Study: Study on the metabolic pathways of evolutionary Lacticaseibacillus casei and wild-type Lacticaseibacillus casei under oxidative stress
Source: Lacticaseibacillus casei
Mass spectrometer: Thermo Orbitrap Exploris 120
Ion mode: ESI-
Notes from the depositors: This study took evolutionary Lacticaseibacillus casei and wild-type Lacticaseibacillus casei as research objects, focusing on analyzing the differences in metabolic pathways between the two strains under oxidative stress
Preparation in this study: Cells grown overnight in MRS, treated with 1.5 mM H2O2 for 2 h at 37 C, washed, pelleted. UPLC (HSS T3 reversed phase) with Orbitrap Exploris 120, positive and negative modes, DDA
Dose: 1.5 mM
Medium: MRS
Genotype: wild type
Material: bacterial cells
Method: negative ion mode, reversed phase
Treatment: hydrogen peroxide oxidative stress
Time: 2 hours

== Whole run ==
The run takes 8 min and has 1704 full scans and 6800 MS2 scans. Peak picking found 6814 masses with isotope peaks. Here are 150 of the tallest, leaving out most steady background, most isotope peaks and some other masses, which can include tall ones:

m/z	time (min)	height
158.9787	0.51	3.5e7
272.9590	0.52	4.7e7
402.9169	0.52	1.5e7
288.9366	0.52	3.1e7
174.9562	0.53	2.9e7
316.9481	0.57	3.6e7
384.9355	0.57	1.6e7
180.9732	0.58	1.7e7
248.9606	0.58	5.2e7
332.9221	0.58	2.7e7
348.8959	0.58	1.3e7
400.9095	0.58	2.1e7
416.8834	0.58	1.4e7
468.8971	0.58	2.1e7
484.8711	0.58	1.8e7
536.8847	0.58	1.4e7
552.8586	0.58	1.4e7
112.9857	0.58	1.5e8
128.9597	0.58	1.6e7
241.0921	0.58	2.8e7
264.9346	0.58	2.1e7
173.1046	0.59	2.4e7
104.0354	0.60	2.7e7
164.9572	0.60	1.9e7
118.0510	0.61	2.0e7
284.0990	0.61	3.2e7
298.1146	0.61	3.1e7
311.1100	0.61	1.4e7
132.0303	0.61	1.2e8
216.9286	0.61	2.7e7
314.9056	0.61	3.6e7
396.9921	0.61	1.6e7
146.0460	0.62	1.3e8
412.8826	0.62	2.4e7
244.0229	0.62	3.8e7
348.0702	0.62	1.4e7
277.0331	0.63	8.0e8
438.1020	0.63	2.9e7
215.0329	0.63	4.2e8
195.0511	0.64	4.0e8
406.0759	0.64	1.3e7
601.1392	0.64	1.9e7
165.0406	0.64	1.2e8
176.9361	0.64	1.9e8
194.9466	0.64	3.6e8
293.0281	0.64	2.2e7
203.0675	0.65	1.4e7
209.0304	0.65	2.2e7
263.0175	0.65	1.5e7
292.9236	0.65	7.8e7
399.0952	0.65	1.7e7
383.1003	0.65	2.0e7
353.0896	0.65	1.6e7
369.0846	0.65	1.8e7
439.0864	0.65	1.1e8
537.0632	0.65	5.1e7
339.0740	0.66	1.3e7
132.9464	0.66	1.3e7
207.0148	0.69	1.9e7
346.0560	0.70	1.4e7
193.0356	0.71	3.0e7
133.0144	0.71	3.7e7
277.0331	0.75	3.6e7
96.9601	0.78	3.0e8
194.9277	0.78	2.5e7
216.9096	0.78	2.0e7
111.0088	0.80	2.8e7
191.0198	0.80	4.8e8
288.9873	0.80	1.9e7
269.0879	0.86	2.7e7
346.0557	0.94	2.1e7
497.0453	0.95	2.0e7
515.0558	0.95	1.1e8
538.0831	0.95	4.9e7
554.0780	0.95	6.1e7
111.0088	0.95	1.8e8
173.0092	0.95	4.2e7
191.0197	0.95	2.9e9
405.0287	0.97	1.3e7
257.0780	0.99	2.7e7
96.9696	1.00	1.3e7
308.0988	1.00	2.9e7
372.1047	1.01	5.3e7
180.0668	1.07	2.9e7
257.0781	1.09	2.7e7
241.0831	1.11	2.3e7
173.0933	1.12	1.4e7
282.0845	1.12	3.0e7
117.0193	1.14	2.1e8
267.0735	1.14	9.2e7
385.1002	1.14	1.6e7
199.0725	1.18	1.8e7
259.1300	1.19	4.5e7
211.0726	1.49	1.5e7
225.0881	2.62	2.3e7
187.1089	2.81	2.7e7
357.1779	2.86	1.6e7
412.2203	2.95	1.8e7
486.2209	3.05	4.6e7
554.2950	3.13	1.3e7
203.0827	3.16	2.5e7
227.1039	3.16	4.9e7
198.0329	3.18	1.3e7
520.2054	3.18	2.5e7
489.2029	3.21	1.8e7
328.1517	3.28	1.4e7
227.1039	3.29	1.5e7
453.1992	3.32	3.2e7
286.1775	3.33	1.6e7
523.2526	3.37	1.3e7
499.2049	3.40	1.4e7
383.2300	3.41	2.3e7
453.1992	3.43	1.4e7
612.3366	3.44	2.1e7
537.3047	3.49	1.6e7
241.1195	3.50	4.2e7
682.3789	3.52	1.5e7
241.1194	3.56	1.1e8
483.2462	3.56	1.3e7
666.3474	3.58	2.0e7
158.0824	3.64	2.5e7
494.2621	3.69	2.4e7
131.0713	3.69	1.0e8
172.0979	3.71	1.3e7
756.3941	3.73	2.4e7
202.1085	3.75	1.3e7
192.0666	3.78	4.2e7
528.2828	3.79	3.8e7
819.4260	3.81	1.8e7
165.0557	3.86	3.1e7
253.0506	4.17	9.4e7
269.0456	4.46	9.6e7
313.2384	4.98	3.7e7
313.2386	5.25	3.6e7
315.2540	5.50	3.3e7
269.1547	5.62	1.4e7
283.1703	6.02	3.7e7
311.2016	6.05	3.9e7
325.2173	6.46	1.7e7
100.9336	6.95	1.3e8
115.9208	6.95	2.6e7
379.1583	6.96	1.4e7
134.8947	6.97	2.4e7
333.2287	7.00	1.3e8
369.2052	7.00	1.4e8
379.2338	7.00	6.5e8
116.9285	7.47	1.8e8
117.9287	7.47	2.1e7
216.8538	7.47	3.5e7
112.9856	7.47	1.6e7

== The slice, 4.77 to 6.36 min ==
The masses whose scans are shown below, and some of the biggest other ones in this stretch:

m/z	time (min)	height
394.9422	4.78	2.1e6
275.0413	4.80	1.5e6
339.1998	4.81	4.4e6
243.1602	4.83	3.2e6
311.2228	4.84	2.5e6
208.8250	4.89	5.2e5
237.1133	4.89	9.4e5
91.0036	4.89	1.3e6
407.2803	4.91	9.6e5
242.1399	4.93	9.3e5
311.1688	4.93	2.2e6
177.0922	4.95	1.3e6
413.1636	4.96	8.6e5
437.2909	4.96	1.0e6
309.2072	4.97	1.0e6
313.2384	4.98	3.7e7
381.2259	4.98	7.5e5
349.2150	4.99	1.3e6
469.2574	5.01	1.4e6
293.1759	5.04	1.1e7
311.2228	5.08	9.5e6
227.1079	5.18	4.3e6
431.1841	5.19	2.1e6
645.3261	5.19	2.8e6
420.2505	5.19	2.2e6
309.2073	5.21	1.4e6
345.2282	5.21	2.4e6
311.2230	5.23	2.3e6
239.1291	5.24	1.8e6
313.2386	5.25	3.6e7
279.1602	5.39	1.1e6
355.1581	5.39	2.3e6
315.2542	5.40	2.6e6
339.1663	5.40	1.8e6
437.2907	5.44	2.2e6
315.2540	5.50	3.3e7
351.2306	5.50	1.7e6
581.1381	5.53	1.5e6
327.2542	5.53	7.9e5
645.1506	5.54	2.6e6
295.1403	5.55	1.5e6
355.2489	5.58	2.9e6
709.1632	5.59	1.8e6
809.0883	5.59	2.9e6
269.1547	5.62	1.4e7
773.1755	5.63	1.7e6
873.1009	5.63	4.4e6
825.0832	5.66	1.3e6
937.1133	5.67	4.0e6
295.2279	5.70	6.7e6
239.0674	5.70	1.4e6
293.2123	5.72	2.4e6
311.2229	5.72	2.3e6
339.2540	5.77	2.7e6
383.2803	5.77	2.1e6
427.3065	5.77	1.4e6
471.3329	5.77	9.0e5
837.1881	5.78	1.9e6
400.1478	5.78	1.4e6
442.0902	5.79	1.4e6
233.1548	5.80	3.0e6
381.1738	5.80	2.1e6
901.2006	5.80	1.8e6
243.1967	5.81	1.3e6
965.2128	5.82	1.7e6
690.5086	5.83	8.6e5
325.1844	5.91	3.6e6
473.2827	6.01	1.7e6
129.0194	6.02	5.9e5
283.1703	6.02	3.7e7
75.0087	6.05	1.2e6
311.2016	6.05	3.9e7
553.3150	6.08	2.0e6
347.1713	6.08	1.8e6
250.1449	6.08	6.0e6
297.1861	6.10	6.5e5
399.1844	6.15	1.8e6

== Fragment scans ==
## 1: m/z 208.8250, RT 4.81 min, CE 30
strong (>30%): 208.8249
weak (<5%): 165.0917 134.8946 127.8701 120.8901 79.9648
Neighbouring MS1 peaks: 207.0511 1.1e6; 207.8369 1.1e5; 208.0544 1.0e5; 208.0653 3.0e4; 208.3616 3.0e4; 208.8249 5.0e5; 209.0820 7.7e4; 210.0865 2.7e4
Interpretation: Likely inorganic or metal-containing ion.

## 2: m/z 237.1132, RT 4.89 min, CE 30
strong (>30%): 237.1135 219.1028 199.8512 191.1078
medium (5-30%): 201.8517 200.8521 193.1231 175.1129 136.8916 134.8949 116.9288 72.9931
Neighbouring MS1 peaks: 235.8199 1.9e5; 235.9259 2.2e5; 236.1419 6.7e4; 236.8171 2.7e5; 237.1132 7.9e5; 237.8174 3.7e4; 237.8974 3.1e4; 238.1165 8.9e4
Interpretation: The ion is C13H17O4-.
Assigned peaks: 72.9931 C2HO3-; 175.1129 C12H15O- (CH2O3 lost); 191.1078 C12H15O2- (CH2O2 lost); 193.1231 C12H17O2- (CO2 lost); 219.1028 C13H15O3- (H2O lost); 237.1135 C13H17O4- precursor

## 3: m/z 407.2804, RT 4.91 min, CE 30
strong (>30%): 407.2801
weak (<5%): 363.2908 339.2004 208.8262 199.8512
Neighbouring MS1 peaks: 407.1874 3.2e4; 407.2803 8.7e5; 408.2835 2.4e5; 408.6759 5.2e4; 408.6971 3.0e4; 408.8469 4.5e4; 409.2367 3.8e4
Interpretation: Ion C24H39O5-, likely [M-H]- of C24H40O5; structure open.

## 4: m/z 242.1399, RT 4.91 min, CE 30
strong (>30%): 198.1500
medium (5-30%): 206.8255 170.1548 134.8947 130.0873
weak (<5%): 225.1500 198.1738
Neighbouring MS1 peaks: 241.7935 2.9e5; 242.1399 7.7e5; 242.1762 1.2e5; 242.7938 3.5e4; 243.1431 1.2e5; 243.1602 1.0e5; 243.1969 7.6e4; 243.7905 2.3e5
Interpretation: Ion C12H20NO4-, likely [M-H]- of C12H21NO4; structure open. Class: Carboxylic acids and derivatives.
Assigned peaks: 130.0873 C6H12NO2-; 170.1548 C10H20NO- (C2O3 lost); 198.1500 C11H20NO2- (CO2 lost)

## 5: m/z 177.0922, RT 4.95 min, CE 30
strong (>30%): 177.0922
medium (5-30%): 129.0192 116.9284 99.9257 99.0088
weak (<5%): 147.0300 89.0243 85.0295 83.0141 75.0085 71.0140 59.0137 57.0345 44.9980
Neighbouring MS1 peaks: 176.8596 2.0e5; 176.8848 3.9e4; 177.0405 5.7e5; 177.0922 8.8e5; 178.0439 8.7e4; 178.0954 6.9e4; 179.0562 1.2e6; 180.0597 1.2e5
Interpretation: Ion C11H13O2-, likely [M-H]- of C11H14O2; structure open.

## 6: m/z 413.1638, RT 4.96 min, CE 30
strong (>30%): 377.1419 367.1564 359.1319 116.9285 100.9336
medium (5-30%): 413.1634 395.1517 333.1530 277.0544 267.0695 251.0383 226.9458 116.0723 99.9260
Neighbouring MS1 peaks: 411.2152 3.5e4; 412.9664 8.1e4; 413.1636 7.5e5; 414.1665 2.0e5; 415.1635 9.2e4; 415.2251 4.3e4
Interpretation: Mass differences fit 2 H2O to 377.1419, 3 H2O to 359.1319.

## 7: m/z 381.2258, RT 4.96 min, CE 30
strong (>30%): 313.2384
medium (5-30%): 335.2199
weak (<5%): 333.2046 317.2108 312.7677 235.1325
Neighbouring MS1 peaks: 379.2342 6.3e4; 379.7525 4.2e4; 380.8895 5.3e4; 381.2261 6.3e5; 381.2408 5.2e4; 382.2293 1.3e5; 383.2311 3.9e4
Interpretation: Best ion formula, uncertain: C19H34NaO6-. This ion alone may not settle the call.
Assigned peaks: 313.2384 C18H33O4- (CHNaO2 lost); 335.2199 C18H32NaO4- (CH2O2 lost)

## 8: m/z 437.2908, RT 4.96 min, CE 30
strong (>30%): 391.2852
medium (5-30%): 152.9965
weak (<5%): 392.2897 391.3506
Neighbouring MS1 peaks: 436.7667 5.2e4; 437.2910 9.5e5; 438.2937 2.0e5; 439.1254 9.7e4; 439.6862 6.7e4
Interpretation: Mass differences fit CH2O2 to 391.2852. Candidate ion formulas, none certain: C25H41O6- 0.83.

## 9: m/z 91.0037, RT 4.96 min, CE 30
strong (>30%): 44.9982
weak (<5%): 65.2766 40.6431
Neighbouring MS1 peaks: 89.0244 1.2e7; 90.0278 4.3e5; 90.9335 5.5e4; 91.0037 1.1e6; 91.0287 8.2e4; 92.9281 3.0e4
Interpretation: The ion is C2H3O4-. A better scan would help confirm this.
Assigned peaks: 44.9982 CHO2- (CH2O2 lost)

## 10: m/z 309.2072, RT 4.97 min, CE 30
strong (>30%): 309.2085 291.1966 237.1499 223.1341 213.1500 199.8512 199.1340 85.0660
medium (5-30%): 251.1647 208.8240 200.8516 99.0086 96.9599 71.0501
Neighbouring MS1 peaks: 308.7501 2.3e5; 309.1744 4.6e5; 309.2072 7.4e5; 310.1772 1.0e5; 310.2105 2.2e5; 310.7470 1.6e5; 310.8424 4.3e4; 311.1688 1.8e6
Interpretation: Ion C18H29O4-, likely [M-H]- of C18H30O4; structure open.
Assigned peaks: 71.0501 C4H7O-; 85.0660 C5H9O-; 99.0086 C4H3O3-; 199.1340 C11H19O3-; 213.1500 C12H21O3- (C6H8O lost); 223.1341 C13H19O3- (C5H10O lost); 237.1499 C14H21O3- (C4H8O lost); 251.1647 C15H23O3- (C3H6O lost); 291.1966 C18H27O3- (H2O lost); 309.2085 C18H29O4- precursor

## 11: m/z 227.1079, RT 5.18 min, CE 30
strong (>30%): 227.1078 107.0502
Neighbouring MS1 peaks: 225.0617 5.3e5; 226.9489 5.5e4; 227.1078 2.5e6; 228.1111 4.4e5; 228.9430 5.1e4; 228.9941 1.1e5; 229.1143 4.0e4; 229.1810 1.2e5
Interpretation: Ion C15H15O2-, likely [M-H]- of C15H16O2; structure open.
Possible structures for C15H16O2 [M-H]- (probability): 2-[(2-hydroxy-5-methylphenyl)methyl]-4-methylphenol, Cc1ccc(O)c(Cc2cc(C)ccc2O)c1: 0.15; 4-[(4-hydroxy-3-methylphenyl)methyl]-2-methylphenol, Cc1cc(Cc2ccc(O)c(C)c2)ccc1O: 0.04; something else: 0.81
Assigned peaks: 107.0502 C7H7O-; 227.1078 C15H15O2- precursor

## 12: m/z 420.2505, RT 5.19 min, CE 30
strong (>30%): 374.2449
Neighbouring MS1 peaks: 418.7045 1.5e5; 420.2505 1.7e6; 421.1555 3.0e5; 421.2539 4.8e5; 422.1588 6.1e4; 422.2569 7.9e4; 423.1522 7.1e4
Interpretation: The ion is C22H34N3O5-.
Assigned peaks: 374.2449 C21H32N3O3- (CH2O2 lost)

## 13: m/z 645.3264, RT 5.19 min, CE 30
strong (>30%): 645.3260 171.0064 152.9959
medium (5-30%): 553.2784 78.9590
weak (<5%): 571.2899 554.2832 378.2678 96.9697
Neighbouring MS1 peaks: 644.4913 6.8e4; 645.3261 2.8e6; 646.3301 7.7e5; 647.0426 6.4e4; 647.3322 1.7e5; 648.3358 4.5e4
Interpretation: Ion C28H54O14P-; neutral C28H55O14P, RDBE 2; structure open.
Assigned peaks: 78.9590 O3P-; 152.9959 C3H6O5P-; 171.0064 C3H8O6P-; 553.2784 C25H46O11P- (C3H8O3 lost); 645.3260 C28H54O14P- precursor

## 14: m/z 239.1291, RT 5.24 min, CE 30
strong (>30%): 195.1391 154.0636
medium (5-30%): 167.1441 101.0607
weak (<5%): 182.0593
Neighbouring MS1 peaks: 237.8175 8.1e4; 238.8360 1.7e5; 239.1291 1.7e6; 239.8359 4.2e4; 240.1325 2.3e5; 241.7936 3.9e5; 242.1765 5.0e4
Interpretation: Ion C13H19O4-, likely [M-H]- of C13H20O4; structure open.
Possible structures for C13H20O4 [M-H]- (probability): CC(C)CC(=O)C1=C(O)C(CC(C)C)OC1=O: 0.07; CC(C)(C)C(=O)C1(O)OC(=O)C=C1C(C)(C)C (in silico): 0.07; something else: 0.86
Assigned peaks: 101.0607 C5H9O2-; 154.0636 C8H10O3-•; 167.1441 C11H19O- (C2O3 lost); 195.1391 C12H19O2- (CO2 lost)

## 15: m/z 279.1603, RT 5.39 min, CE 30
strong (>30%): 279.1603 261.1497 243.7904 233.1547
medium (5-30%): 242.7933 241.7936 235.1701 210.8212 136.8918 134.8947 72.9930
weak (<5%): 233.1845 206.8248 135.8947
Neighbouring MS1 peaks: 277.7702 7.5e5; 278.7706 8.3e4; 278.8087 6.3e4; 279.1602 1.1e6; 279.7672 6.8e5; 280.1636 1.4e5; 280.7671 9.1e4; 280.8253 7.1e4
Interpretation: The ion is C16H23O4-.
Assigned peaks: 72.9930 C2HO3-; 233.1547 C15H21O2- (CH2O2 lost); 235.1701 C15H23O2- (CO2 lost); 261.1497 C16H21O3- (H2O lost); 279.1603 C16H23O4- precursor

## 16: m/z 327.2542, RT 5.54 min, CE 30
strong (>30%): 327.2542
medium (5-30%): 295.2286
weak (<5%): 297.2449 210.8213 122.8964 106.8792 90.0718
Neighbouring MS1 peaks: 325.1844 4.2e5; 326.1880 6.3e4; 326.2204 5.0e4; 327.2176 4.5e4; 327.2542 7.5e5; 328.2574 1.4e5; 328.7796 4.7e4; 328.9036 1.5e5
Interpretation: The ion is C19H35O4-.
Possible structures for C19H36O4 [M-H]- (probability): 18-methoxy-18-oxooctadecanoic acid, COC(=O)CCCCCCCCCCCCCCCCC(=O)O: 0.11; something else: 0.89
Assigned peaks: 295.2286 C18H31O3- (CH4O lost); 327.2542 C19H35O4- precursor

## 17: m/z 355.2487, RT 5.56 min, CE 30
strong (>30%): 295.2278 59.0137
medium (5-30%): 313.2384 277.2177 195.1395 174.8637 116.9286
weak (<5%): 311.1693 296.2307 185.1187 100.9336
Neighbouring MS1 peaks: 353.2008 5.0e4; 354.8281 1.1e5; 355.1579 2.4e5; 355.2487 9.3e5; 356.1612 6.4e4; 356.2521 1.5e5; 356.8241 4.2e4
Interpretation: The ion is C20H35O5-.
Assigned peaks: 59.0137 C2H3O2-; 195.1395 C12H19O2-; 277.2177 C18H29O2- (C2H6O3 lost); 295.2278 C18H31O3- (C2H4O2 lost); 313.2384 C18H33O4- (C2H2O lost)

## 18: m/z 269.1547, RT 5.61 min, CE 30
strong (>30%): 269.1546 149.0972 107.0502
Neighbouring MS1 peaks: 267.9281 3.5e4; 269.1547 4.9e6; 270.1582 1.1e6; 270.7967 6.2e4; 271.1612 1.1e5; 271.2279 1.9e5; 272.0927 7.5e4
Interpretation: Ion C18H21O2-, likely [M-H]- of C18H22O2; structure open. Class: Benzene and substituted derivatives.
Assigned peaks: 107.0502 C7H7O-; 149.0972 C10H13O-; 269.1546 C18H21O2- precursor

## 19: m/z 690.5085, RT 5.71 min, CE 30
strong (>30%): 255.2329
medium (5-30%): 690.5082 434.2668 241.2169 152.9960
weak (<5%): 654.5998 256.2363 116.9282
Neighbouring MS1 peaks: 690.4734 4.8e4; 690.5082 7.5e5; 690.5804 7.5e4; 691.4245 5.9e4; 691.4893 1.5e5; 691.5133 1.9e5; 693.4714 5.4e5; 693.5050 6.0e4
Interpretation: The ion is C37H73NO8P-. Class: Glycerophospholipids.
Assigned peaks: 152.9960 C3H6O5P-; 241.2169 C15H29O2-; 255.2329 C16H31O2-; 434.2668 C21H41NO6P-; 690.5082 C37H73NO8P- precursor

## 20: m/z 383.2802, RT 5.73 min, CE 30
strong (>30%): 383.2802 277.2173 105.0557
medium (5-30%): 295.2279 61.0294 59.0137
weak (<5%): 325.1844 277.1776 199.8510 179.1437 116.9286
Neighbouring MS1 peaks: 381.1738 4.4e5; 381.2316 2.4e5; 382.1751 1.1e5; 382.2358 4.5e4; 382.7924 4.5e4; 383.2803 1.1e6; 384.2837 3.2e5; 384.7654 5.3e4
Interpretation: The ion is C22H39O5-. Class: Fatty Acyls.
Assigned peaks: 59.0137 C2H3O2-; 61.0294 C2H5O2-; 105.0557 C4H9O3-; 179.1437 C12H19O-; 277.2173 C18H29O2-; 295.2279 C18H31O3- (C4H8O2 lost); 383.2802 C22H39O5- precursor

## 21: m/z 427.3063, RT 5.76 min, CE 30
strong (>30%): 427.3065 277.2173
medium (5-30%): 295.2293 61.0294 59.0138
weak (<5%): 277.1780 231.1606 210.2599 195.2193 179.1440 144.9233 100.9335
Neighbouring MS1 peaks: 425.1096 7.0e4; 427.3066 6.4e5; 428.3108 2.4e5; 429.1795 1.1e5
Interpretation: Ion C24H43O6-, likely [M-H]- of C24H44O6; structure open. Class: Fatty Acyls.
Possible structures for C24H44O6 [M-H]- (probability): CCCCCC(C=CC=CCCCCCCCC(=O)O)OCCOCCOCCO (in silico): 0.08; CCCCCC(O)C=CC=CCCCCCCCC(=O)OCCOCCOCCO (in silico): 0.05; something else: 0.87
Assigned peaks: 59.0138 C2H3O2-; 61.0294 C2H5O2-; 179.1440 C12H19O-; 277.2173 C18H29O2-; 427.3065 C24H43O6- precursor

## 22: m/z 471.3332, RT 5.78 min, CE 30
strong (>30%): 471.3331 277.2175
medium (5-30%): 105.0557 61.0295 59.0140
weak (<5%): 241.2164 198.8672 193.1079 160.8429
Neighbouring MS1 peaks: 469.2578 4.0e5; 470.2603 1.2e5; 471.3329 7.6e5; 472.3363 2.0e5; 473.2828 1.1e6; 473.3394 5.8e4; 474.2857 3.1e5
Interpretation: Best formula C26H48O7 as [M-H]-; not identified further.
Assigned peaks: 59.0140 C2H3O2-; 61.0295 C2H5O2-; 105.0557 C4H9O3-; 277.2175 C18H29O2-; 471.3331 C26H47O7- precursor

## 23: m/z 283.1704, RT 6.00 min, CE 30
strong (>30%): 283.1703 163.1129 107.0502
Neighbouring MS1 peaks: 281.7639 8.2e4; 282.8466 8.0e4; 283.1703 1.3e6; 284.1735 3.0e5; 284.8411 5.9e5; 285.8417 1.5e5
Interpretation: Ion C19H23O2-, likely [M-H]- of C19H24O2; structure open. Class: Benzene and substituted derivatives.
Possible structures for C19H24O2 [M-H]- (probability): Cc1ccc(O)c(Cc2cc(C)cc(C(C)(C)C)c2O)c1: 0.39; 3-butyl-2-[(2-hydroxy-5-methylphenyl)methyl]-4-methylphenol, CCCCc1c(C)ccc(O)c1Cc1cc(C)ccc1O: 0.03; something else: 0.58
Assigned peaks: 107.0502 C7H7O-; 163.1129 C11H15O-; 283.1703 C19H23O2- precursor

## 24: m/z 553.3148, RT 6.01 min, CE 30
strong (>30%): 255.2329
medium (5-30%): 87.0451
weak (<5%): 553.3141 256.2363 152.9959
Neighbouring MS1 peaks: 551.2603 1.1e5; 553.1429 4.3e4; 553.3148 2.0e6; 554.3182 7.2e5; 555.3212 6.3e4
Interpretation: Best ion formula, uncertain: C26H50O10P-.
Assigned peaks: 87.0451 C4H7O2-; 255.2329 C16H31O2-; 553.3141 C26H50O10P- precursor

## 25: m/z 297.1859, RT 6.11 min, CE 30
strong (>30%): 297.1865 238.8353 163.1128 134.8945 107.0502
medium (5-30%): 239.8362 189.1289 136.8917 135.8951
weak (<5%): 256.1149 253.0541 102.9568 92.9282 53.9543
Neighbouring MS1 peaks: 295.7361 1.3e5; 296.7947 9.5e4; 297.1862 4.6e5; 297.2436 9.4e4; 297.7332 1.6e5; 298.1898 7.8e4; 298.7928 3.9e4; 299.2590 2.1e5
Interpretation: Ion C20H25O2-, likely [M-H]- of C20H26O2; structure open.
Assigned peaks: 107.0502 C7H7O-; 163.1128 C11H15O-; 189.1289 C13H17O-; 297.1865 C20H25O2- precursor

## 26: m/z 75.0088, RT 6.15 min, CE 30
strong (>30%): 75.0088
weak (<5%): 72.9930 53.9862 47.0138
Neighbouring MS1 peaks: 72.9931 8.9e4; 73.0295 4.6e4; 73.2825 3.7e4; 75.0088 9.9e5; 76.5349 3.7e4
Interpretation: Ion C2H3O3-, likely [M-H]- of C2H4O3; structure open.

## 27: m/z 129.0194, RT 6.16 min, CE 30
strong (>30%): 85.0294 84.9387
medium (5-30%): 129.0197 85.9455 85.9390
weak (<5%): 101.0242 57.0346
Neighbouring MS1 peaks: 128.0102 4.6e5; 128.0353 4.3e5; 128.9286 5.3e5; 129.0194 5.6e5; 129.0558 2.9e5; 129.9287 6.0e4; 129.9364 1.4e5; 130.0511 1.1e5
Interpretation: Ion C5H5O4-, likely [M-H]- of C5H6O4; structure open. Some main peaks are unassigned, so the spectrum may be mixed. The spectrum may be mixed.

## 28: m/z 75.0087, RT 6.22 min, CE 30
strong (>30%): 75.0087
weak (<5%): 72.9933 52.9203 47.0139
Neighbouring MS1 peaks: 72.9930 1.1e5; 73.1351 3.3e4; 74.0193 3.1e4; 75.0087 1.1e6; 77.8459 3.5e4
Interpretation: Ion C2H3O3-, likely [M-H]- of C2H4O3; structure open.

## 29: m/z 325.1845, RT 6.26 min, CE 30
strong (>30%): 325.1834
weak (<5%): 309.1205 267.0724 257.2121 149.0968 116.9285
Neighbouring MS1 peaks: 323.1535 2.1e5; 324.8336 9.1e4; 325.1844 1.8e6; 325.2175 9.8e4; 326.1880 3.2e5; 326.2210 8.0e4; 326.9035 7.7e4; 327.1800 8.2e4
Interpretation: Best ion formula, uncertain: C18H29O3S-.

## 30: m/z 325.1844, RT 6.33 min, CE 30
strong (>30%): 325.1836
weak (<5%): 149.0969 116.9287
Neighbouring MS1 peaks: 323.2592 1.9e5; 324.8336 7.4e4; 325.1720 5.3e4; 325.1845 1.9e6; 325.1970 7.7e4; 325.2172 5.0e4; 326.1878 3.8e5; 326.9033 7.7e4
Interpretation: Best ion formula, uncertain: C18H29O3S-.

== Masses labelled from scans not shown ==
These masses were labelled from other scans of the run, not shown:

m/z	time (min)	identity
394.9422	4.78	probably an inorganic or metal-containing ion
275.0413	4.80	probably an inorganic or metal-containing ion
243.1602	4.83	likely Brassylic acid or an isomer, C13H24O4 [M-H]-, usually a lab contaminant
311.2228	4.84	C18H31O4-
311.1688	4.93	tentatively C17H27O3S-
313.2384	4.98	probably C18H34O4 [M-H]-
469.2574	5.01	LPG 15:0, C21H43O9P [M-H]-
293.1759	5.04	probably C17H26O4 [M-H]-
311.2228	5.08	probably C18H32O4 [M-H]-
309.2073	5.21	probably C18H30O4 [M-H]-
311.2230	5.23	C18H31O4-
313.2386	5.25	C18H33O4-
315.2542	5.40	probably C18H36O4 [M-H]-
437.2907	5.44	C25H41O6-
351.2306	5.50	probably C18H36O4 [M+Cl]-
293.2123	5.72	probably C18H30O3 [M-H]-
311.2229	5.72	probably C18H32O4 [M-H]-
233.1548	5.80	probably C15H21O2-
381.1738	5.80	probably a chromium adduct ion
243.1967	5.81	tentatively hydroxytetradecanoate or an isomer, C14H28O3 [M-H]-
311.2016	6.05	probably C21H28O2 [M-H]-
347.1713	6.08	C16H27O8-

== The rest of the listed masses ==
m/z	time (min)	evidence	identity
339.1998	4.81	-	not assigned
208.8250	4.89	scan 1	probably an inorganic or metal-containing ion
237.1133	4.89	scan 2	C13H17O4-
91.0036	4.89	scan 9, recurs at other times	probably C2H3O4- (perhaps background, or a peak's tail)
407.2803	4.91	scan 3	probably C24H40O5 [M-H]-
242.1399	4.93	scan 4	probably C12H21NO4 [M-H]-
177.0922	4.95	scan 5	probably C11H14O2 [M-H]-
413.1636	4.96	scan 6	not assigned
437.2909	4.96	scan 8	not assigned
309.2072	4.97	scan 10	probably C18H30O4 [M-H]-
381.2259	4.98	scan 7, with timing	probably [M-H+HCOONa]- of the molecule that gives 313.2384 (C18H34O4)
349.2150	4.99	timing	probably [M+Cl]- of the molecule that gives 313.2384 (C18H34O4)
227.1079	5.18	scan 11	probably C15H16O2 [M-H]-
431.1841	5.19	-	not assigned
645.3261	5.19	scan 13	C28H54O14P-
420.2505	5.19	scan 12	C22H34N3O5-
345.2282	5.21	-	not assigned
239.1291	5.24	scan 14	probably C13H20O4 [M-H]-
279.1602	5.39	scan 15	C16H23O4-
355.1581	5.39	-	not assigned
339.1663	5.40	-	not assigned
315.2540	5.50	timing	probably [M-H]- of the molecule that gives 351.2306 (C18H36O4)
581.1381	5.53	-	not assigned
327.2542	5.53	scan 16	C19H35O4-
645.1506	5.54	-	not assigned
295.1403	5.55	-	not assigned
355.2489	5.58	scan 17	C20H35O5-
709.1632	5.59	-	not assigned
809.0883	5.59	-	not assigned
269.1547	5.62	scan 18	probably C18H22O2 [M-H]-
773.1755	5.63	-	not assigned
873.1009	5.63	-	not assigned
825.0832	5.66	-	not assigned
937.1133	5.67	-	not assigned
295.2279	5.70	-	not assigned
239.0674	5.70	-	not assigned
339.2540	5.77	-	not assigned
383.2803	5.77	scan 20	C22H39O5-
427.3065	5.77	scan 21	probably C24H44O6 [M-H]-
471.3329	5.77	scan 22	probably C26H48O7 [M-H]-
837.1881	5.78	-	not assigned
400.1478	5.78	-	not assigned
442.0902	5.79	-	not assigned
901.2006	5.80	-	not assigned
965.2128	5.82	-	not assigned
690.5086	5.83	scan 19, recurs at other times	C37H73NO8P- (perhaps background, or a peak's tail)
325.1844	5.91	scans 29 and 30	tentatively C18H29O3S-
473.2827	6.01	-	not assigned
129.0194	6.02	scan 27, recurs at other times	probably C5H6O4 [M-H]- (the spectrum may be mixed) (perhaps background, or a peak's tail)
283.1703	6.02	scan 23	probably C19H24O2 [M-H]-
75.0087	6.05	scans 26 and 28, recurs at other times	probably C2H4O3 [M-H]- (perhaps background, or a peak's tail)
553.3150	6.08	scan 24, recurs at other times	tentatively C26H50O10P- (perhaps background, or a peak's tail)
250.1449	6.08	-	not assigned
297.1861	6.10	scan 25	probably C20H26O2 [M-H]-
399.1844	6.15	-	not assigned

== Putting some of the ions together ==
- At 4.98 min, 3 masses probably come from one molecule, C18H34O4: 313.2384 [M-H]-, 349.2150 [M+Cl]- and 381.2259 [M-H+HCOONa]-.
- At 5.50 min, 2 masses probably come from one molecule, C18H36O4: 351.2306 [M+Cl]- and 315.2540 [M-H]-.